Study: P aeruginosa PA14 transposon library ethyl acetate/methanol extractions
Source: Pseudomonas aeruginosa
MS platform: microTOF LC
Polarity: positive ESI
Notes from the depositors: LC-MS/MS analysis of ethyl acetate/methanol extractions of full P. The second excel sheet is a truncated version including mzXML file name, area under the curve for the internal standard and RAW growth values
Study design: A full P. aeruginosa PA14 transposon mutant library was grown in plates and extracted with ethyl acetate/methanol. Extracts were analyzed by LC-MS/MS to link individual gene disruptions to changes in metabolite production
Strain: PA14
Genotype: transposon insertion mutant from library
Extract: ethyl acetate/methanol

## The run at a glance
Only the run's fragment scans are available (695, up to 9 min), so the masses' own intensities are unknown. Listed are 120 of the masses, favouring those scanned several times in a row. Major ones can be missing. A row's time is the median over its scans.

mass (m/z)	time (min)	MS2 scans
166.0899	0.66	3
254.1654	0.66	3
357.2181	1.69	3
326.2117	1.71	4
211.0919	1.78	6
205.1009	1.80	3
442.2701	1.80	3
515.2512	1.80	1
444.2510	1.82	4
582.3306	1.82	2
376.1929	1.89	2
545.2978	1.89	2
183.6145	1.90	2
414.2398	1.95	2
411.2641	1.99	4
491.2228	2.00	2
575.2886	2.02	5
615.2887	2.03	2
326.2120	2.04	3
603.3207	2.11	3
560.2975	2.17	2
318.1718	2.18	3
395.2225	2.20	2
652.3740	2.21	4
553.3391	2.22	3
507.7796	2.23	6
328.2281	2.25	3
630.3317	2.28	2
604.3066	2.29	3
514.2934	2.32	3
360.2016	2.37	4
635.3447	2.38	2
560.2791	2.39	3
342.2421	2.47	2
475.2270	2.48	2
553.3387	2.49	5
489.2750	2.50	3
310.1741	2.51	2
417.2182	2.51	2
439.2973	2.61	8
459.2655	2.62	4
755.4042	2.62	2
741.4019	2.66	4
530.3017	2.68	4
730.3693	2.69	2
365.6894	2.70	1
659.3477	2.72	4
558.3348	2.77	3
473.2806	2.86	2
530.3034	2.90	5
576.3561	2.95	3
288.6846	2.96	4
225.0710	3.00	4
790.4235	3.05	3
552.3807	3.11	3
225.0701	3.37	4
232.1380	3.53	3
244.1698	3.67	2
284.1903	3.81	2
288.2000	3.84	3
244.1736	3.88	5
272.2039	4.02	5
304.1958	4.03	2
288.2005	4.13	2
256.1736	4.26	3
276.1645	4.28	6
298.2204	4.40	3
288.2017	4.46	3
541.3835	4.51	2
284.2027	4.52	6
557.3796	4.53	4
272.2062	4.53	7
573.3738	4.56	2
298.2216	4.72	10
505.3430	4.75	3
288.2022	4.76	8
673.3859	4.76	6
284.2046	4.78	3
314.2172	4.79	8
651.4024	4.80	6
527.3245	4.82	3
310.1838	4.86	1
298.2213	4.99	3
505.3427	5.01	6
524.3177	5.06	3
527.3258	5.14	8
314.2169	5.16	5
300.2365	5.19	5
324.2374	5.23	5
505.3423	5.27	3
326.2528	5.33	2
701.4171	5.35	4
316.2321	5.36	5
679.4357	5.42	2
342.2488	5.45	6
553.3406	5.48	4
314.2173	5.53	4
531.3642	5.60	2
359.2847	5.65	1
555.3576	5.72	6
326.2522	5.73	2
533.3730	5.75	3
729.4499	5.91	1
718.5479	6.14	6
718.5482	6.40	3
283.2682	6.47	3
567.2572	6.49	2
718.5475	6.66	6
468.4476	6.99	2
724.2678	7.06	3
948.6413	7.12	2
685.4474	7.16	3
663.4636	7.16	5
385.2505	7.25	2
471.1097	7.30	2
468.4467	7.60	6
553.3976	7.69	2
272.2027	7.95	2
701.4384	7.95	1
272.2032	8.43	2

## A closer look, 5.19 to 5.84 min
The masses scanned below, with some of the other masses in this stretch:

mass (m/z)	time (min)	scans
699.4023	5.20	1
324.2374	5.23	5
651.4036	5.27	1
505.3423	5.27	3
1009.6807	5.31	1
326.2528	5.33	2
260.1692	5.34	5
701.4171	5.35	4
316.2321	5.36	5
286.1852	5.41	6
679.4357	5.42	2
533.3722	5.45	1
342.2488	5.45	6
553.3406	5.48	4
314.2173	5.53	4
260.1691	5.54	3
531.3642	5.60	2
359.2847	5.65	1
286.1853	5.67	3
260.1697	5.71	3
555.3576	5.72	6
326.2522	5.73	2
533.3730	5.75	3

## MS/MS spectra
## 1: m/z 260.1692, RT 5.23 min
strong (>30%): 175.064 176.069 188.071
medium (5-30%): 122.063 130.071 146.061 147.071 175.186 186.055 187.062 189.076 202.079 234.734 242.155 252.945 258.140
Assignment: Likely formula C16H21NO2 ([M+H]+, ion C16H22NO2+). (p = 0.75).
Peak assignments: 146.061 C9H8NO+; 188.071 C11H10NO2+; 242.155 C16H20NO+
Possible structures for C16H21NO2 [M+H]+ (probability): 2-heptyl-3-hydroxy-4(1H)-Quinolone, CCCCCCCc1nc2ccccc2c(O)c1O, p=0.24; not listed, p=0.76

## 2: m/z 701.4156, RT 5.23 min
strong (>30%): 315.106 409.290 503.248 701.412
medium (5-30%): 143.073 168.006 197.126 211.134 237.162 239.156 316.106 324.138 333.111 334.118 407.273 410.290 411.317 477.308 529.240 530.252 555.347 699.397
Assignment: Likely formula C34H62O13 ([M+Na]+, ion C34H62NaO13+). (p = 0.93). Likely class: Fatty Acyls.
Peak assignments: 211.134 C12H19O3+; 407.273 C22H40NaO5+; 409.290 C22H42NaO5+; 555.347 C28H52NaO9+; 701.412 precursor

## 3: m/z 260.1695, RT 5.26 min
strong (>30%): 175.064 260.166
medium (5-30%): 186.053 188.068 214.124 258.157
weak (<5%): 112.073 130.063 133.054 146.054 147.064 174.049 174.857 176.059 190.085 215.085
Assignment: Likely calcium adduct ion: CaC15H26N+. A better scan would help confirm this. (p = 0.67)

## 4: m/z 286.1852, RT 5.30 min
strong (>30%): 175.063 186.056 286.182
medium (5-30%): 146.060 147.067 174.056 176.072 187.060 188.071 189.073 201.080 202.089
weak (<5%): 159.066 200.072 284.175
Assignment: Likely calcium adduct ion: CaC15H29NNa+. (p = 0.79)

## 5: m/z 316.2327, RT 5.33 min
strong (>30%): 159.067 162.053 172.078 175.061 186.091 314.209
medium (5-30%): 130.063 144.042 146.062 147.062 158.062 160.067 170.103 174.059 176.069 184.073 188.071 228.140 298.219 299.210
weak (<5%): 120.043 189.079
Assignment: Ion formula probably C20H30NO2+. (p = 0.77).
Peak assignments: 120.043 C7H6NO+; 162.053 C9H8NO2+; 176.069 C10H10NO2+; 186.091 C12H12NO+; 188.071 C11H10NO2+; 228.140 C15H18NO+; 298.219 C20H28NO+

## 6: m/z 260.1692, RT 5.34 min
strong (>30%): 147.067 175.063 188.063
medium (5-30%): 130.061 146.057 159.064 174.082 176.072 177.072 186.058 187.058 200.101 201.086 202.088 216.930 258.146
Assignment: Likely calcium adduct ion: CaC15H26N+. A better scan would help confirm this. (p = 0.73)

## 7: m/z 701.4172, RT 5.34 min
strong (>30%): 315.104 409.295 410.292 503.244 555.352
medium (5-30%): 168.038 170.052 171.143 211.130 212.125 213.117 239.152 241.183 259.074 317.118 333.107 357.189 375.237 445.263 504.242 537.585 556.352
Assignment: Likely formula C34H62O13 ([M+Na]+, ion C34H62NaO13+). (p = 0.92). Likely class: Fatty Acyls.
Peak assignments: 445.263 C19H41O11+

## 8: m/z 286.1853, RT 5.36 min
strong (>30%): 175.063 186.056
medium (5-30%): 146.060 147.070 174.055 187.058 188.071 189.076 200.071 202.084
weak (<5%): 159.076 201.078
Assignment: Likely calcium adduct ion: CaC15H29NNa+. (p = 0.79)

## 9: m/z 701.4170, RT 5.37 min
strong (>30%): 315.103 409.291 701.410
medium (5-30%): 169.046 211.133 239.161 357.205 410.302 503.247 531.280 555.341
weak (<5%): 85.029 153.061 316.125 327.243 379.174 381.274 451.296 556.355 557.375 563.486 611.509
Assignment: Likely formula C34H62O13 ([M+Na]+, ion C34H62NaO13+). (p = 0.92). Likely class: Fatty Acyls.
Peak assignments: 85.029 C4H5O2+; 169.046 C6H10NaO4+; 211.133 C12H19O3+; 239.161 C12H24NaO3+; 555.341 C26H51O12+; 701.410 precursor

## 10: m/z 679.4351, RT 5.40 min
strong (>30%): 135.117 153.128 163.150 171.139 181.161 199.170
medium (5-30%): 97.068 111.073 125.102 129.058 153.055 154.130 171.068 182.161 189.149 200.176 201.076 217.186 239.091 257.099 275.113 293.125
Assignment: Elutes with scan 2, and together they fit one molecule, C34H62O13, as [M+Na]+ there and [M+H]+ here. [M+H]+ of C34H62O13; a weak lead is CCCCCCCCCC(CC(=O)OC(CCCCCCC)CC(=O)O)OC1OC(C)C(O)C(O)C1OC1OC(C)C(O)C(O)C1O or something close to it. (p = 0.52). Likely class: Fatty Acyls.
Peak assignments: 135.117 C10H15+; 153.055 C8H9O3+; 153.128 C10H17O+; 163.150 C12H19+; 171.139 C10H19O2+; 181.161 C12H21O+; 189.149 C10H21O3+; 199.170 C12H23O2+; 201.076 C9H13O5+; 239.091 C12H15O5+; 275.113 C12H19O7+; 293.125 C12H21O8+
Possible structures for C34H62O13 [M+H]+ (probability): CCCCCCCCCC(CC(=O)OC(CCCCCCC)CC(=O)O)OC1OC(C)C(O)C(O)C1OC1OC(C)C(O)C(O)C1O, p=0.18; CCCCCCCCCC(CC(=O)O)OC(=O)CC(CCCCCCC)OC1OC(C)C(O)C(O)C1OC1OC(C)C(O)C(O)C1O, p=0.14; not listed, p=0.68

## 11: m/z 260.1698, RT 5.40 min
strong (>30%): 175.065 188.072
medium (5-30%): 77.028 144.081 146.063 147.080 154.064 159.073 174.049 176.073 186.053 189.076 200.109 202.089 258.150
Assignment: Likely calcium adduct ion: CaC15H26N+. (p = 0.74)

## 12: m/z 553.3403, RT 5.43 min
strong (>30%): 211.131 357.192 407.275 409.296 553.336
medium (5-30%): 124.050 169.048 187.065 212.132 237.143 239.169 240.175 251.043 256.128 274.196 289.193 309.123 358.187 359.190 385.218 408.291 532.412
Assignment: Likely formula C28H50O9 ([M+Na]+, ion C28H50NaO9+). A better scan would help confirm this. (p = 0.79).
Peak assignments: 407.275 C22H40NaO5+; 553.336 precursor
Possible structures for C28H50O9 [M+Na]+ (probability): CCCCCCC=CCC(CC(=O)OC(CCCCCCC)CC(=O)O)OC1OC(C)C(O)C(O)C1O, p=0.15; CCCCCCCC=CC(CC(=O)O)OC(=O)CC(CCCCCCC)OC1OC(C)C(O)C(O)C1O (in silico), p=0.05; not listed, p=0.80

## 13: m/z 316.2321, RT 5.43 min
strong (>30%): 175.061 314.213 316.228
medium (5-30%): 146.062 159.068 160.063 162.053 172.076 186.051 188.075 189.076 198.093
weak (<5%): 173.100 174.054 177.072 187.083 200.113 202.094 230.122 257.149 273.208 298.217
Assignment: Likely formula C20H29NO2 ([M+H]+, ion C20H30NO2+).

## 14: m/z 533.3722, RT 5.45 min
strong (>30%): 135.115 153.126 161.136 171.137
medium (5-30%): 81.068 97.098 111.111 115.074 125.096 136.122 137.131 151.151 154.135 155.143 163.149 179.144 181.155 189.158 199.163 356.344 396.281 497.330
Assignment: Ion formula probably C28H53O9+. (p = 0.71).
Peak assignments: 81.068 C6H9+; 115.074 C6H11O2+; 125.096 C8H13O+; 135.115 C10H15+; 137.131 C10H17+; 153.126 C10H17O+; 155.143 C10H19O+; 163.149 C12H19+; 171.137 C10H19O2+; 179.144 C12H19O+
Possible structures for C28H52O9 [M+H]+ (probability): CCCCCCCCCC(CC(=O)OC(CCCCCCC)CC(=O)O)OC1OC(C)C(O)C(O)C1O, p=0.22; CCCCCCCCCC(CC(=O)O)OC(=O)CC(CCCCCCC)OC1OC(C)C(O)C(O)C1O, p=0.21; not listed, p=0.57

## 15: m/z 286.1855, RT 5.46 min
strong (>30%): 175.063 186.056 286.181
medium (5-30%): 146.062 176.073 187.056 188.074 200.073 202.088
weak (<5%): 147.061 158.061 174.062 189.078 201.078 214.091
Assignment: Likely calcium adduct ion: CaC17H28N+. (p = 0.81)

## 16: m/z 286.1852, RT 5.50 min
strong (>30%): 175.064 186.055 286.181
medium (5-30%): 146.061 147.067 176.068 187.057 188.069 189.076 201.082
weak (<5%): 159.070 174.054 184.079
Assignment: Likely calcium adduct ion: CaC15H29NNa+. (p = 0.79)

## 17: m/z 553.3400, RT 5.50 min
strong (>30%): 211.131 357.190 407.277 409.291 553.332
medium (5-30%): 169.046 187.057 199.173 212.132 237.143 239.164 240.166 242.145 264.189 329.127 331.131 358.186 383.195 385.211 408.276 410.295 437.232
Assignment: Likely formula C28H50O9 ([M+Na]+, ion C28H50NaO9+). (p = 0.87). Likely class: Fatty Acyls. A better scan would help confirm this.
Peak assignments: 169.046 C6H10NaO4+; 187.057 C6H12NaO5+; 407.277 C22H40NaO5+; 553.332 precursor
Possible structures for C28H50O9 [M+Na]+ (probability): CCCCCCC=CCC(CC(=O)OC(CCCCCCC)CC(=O)O)OC1OC(C)C(O)C(O)C1O, p=0.16; CCCCCCCC=CC(CC(=O)O)OC(=O)CC(CCCCCCC)OC1OC(C)C(O)C(O)C1O (in silico), p=0.05; not listed, p=0.79

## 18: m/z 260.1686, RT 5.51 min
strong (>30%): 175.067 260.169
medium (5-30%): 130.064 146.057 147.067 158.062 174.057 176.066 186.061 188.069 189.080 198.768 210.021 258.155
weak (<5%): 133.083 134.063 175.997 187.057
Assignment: Likely calcium adduct ion: CaC15H26N+. A better scan would help confirm this. (p = 0.68)

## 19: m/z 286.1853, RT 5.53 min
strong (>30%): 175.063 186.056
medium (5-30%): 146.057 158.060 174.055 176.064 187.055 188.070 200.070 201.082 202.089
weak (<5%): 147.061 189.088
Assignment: Likely calcium adduct ion: CaC15H29NNa+. (p = 0.79)

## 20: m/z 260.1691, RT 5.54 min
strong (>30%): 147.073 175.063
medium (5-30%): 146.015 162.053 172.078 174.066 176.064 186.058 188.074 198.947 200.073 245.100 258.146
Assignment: Likely calcium adduct ion: CaC15H26N+. A better scan would help confirm this. (p = 0.68)

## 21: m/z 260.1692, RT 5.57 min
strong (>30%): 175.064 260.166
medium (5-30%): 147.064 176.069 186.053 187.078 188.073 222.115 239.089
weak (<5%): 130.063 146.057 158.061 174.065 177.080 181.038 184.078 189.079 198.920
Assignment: Likely formula C16H21NO2 ([M+H]+, ion C16H22NO2+).

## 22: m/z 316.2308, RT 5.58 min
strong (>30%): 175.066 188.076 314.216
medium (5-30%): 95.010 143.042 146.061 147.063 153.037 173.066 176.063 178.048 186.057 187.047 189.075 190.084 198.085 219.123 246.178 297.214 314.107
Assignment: Likely calcium adduct ion: CaC17H35NNa+. (p = 0.68)

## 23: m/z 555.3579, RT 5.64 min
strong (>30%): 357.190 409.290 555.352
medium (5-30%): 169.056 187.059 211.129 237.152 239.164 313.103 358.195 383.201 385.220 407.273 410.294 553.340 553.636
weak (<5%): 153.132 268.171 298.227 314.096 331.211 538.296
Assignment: [M+Na]+ of C28H52O9; a weak lead is CCCCCCCCCC(CC(=O)O)OC(=O)CC(CCCCCCC)OC1OC(C)C(O)C(O)C1O or something close to it. A better scan would help confirm this. (p = 0.51).
Peak assignments: 211.129 C10H20NaO3+; 383.201 C18H32NaO7+; 407.273 C22H40NaO5+; 409.290 C22H42NaO5+; 555.352 precursor
Possible structures for C28H52O9 [M+Na]+ (probability): CCCCCCCCCC(CC(=O)O)OC(=O)CC(CCCCCCC)OC1OC(C)C(O)C(O)C1O, p=0.34; CCCCCCCCCC(CC(=O)OC(CCCCCCC)CC(=O)O)OC1OC(C)C(O)C(O)C1O, p=0.11; not listed, p=0.55

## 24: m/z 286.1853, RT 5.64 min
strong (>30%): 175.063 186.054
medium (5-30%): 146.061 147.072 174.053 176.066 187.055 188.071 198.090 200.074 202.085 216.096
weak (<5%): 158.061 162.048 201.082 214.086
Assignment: Likely calcium adduct ion: CaC15H29NNa+. (p = 0.79)

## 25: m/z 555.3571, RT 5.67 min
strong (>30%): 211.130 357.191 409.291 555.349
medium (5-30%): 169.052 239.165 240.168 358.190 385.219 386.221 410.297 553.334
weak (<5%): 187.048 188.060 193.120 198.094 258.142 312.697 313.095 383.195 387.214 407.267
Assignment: [M+Na]+ of C28H52O9; a weak lead is CCCCCCCCCC(CC(=O)O)OC(=O)CC(CCCCCCC)OC1OC(C)C(O)C(O)C1O or something close to it. (p = 0.52). Likely class: Fatty Acyls.
Peak assignments: 193.120 C10H18NaO2+; 239.165 C14H23O3+; 407.267 C20H39O8+; 409.291 C22H42NaO5+; 555.349 precursor
Possible structures for C28H52O9 [M+Na]+ (probability): CCCCCCCCCC(CC(=O)O)OC(=O)CC(CCCCCCC)OC1OC(C)C(O)C(O)C1O, p=0.40; CCCCCCCCCC(CC(=O)OC(CCCCCCC)CC(=O)O)OC1OC(C)C(O)C(O)C1O, p=0.15; not listed, p=0.45

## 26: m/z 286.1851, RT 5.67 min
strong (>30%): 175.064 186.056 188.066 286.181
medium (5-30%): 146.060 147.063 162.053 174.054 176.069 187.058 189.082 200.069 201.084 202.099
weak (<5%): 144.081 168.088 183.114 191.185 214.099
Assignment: Likely calcium adduct ion: CaC15H29NNa+. (p = 0.79)

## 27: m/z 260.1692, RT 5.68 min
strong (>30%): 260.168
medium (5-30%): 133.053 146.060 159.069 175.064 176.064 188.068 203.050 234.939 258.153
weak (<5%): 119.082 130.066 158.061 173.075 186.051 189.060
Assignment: Likely calcium adduct ion: CaC15H26N+. (p = 0.74)

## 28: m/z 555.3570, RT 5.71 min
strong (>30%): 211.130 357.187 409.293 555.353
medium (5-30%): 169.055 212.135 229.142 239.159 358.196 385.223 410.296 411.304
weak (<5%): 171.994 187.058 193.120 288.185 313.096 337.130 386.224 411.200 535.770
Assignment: [M+Na]+ of C28H52O9; a weak lead is CCCCCCCCCC(CC(=O)O)OC(=O)CC(CCCCCCC)OC1OC(C)C(O)C(O)C1O or something close to it. (p = 0.51). Likely class: Fatty Acyls.
Peak assignments: 193.120 C10H18NaO2+; 211.130 C10H20NaO3+; 409.293 C22H42NaO5+; 411.200 C19H32NaO8+; 411.304 C22H44NaO5+; 555.353 precursor
Possible structures for C28H52O9 [M+Na]+ (probability): CCCCCCCCCC(CC(=O)O)OC(=O)CC(CCCCCCC)OC1OC(C)C(O)C(O)C1O, p=0.41; CCCCCCCCCC(CC(=O)OC(CCCCCCC)CC(=O)O)OC1OC(C)C(O)C(O)C1O, p=0.14; not listed, p=0.45

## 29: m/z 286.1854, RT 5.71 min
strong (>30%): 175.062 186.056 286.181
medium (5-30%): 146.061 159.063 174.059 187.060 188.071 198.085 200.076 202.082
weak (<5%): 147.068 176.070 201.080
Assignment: Likely calcium adduct ion: CaC17H28N+. (p = 0.81)

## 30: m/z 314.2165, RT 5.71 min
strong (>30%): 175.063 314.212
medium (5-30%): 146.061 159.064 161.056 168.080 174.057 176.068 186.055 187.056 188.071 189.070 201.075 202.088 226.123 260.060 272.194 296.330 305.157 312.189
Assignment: Likely metal adduct ion. A better scan would help confirm this. (p = 0.65)

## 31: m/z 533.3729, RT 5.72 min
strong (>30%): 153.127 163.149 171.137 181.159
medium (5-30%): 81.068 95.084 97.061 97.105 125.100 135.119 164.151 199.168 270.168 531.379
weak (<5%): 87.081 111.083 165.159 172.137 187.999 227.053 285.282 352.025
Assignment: Appears at about the same time as scan 23, and together they fit one molecule, C28H52O9, as [M+Na]+ there and [M+H]+ here. Without that clue: [M+H]+ of C28H52O9; a weak lead is CCCCCCCCCC(CC(=O)OC(CCCCCCC)CC(=O)O)OC1OC(C)C(O)C(O)C1O or something close to it. (p = 0.52). Likely class: Fatty Acyls.
Peak assignments: 81.068 C6H9+; 87.081 C5H11O+; 95.084 C7H11+; 153.127 C10H17O+; 163.149 C12H19+; 171.137 C10H19O2+; 181.159 C12H21O+; 199.168 C12H23O2+; 227.053 C10H11O6+; 285.282 C18H37O2+
Possible structures for C28H52O9 [M+H]+ (probability): CCCCCCCCCC(CC(=O)OC(CCCCCCC)CC(=O)O)OC1OC(C)C(O)C(O)C1O, p=0.26; CCCCCCCCCC(CC(=O)O)OC(=O)CC(CCCCCCC)OC1OC(C)C(O)C(O)C1O, p=0.18; not listed, p=0.56

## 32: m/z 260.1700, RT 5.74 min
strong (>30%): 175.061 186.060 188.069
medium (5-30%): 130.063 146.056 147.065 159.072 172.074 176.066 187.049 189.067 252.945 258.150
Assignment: Likely calcium adduct ion: CaC15H26N+. A better scan would help confirm this. (p = 0.72)

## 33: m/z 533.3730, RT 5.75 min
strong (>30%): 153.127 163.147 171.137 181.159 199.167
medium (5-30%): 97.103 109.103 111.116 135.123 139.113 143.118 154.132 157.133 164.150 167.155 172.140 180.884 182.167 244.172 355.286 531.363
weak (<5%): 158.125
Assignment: Comes out with scan 23, and together they fit one molecule, C28H52O9, as [M+Na]+ there and [M+H]+ here. Going by this scan only: [M+H]+ of C28H52O9; a weak lead is CCCCCCCCCC(CC(=O)OC(CCCCCCC)CC(=O)O)OC1OC(C)C(O)C(O)C1O or something close to it. (p = 0.52). Likely class: Fatty Acyls.
Peak assignments: 97.103 C7H13+; 111.116 C8H15+; 139.113 C9H15O+; 153.127 C10H17O+; 163.147 C12H19+; 171.137 C10H19O2+; 181.159 C12H21O+; 199.167 C12H23O2+; 355.286 C21H39O4+
Possible structures for C28H52O9 [M+H]+ (probability): CCCCCCCCCC(CC(=O)OC(CCCCCCC)CC(=O)O)OC1OC(C)C(O)C(O)C1O, p=0.26; CCCCCCCCCC(CC(=O)O)OC(=O)CC(CCCCCCC)OC1OC(C)C(O)C(O)C1O, p=0.18; not listed, p=0.56

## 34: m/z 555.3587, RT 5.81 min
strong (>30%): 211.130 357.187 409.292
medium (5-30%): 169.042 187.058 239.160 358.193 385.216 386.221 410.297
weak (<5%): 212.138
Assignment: [M+Na]+ of C28H52O9; a weak lead is CCCCCCCCCC(CC(=O)O)OC(=O)CC(CCCCCCC)OC1OC(C)C(O)C(O)C1O or something close to it. (p = 0.52). Likely class: Fatty Acyls.
Peak assignments: 211.130 C10H20NaO3+; 239.160 C12H24NaO3+; 385.216 C18H34NaO7+; 409.292 C22H42NaO5+
Possible structures for C28H52O9 [M+Na]+ (probability): CCCCCCCCCC(CC(=O)O)OC(=O)CC(CCCCCCC)OC1OC(C)C(O)C(O)C1O, p=0.40; CCCCCCCCCC(CC(=O)OC(CCCCCCC)CC(=O)O)OC1OC(C)C(O)C(O)C1O, p=0.15; not listed, p=0.45

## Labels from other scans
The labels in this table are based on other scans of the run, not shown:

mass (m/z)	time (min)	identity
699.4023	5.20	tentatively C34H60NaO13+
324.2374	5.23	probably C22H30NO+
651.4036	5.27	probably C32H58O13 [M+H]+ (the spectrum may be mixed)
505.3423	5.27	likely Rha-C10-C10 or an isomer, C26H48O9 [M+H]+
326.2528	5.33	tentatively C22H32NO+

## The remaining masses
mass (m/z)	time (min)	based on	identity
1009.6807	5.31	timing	probably [2M+H]+ of the molecule that gives 505.3423 (likely Rha-C10-C10 or an isomer)
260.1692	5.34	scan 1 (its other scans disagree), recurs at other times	probably C16H21NO2 [M+H]+ (perhaps background, or a peak's tail)
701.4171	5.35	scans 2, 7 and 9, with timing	probably [M+Na]+ of the molecule that gives 679.4357 (C34H62O13)
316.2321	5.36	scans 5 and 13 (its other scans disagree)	probably C20H29NO2 [M+H]+
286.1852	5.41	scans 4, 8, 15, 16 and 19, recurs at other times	probably a calcium adduct ion (perhaps background, or a peak's tail)
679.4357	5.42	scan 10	tentatively CCCCCCCCCC(CC(=O)OC(CCCCCCC)CC(=O)O)OC1OC(C)C(O)C(O)C1OC1OC(C)C(O)C(O)C1O or an isomer, C34H62O13 [M+H]+
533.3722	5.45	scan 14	tentatively C28H53O9+
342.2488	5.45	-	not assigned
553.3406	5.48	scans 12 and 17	probably C28H50O9 [M+Na]+
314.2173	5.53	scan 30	probably a metal adduct ion
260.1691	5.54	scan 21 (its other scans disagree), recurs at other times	probably C16H21NO2 [M+H]+ (perhaps background, or a peak's tail)
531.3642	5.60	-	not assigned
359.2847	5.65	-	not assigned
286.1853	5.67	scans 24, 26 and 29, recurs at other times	probably a calcium adduct ion (perhaps background, or a peak's tail)
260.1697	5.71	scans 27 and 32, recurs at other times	probably a calcium adduct ion (perhaps background, or a peak's tail)
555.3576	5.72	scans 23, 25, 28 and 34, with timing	tentatively CCCCCCCCCC(CC(=O)O)OC(=O)CC(CCCCCCC)OC1OC(C)C(O)C(O)C1O or an isomer, C28H52O9 [M+Na]+, though it may just be [M+Na]+ of the molecule that gives 533.3730 (C28H52O9)
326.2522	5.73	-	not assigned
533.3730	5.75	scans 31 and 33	tentatively CCCCCCCCCC(CC(=O)OC(CCCCCCC)CC(=O)O)OC1OC(C)C(O)C(O)C1O or an isomer, C28H52O9 [M+H]+

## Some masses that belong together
- At 5.27 min, 2 masses probably come from one molecule, likely Rha-C10-C10 or an isomer (C26H48O9): 505.3423 [M+H]+ and 1009.6807 [2M+H]+.
- At 5.42 min, 2 masses probably come from one molecule, tentatively CCCCCCCCCC(CC(=O)OC(CCCCCCC)CC(=O)O)OC1OC(C)C(O)C(O)C1OC1OC(C)C(O)C(O)C1O or an isomer (C34H62O13): 679.4357 [M+H]+ and 701.4171 [M+Na]+.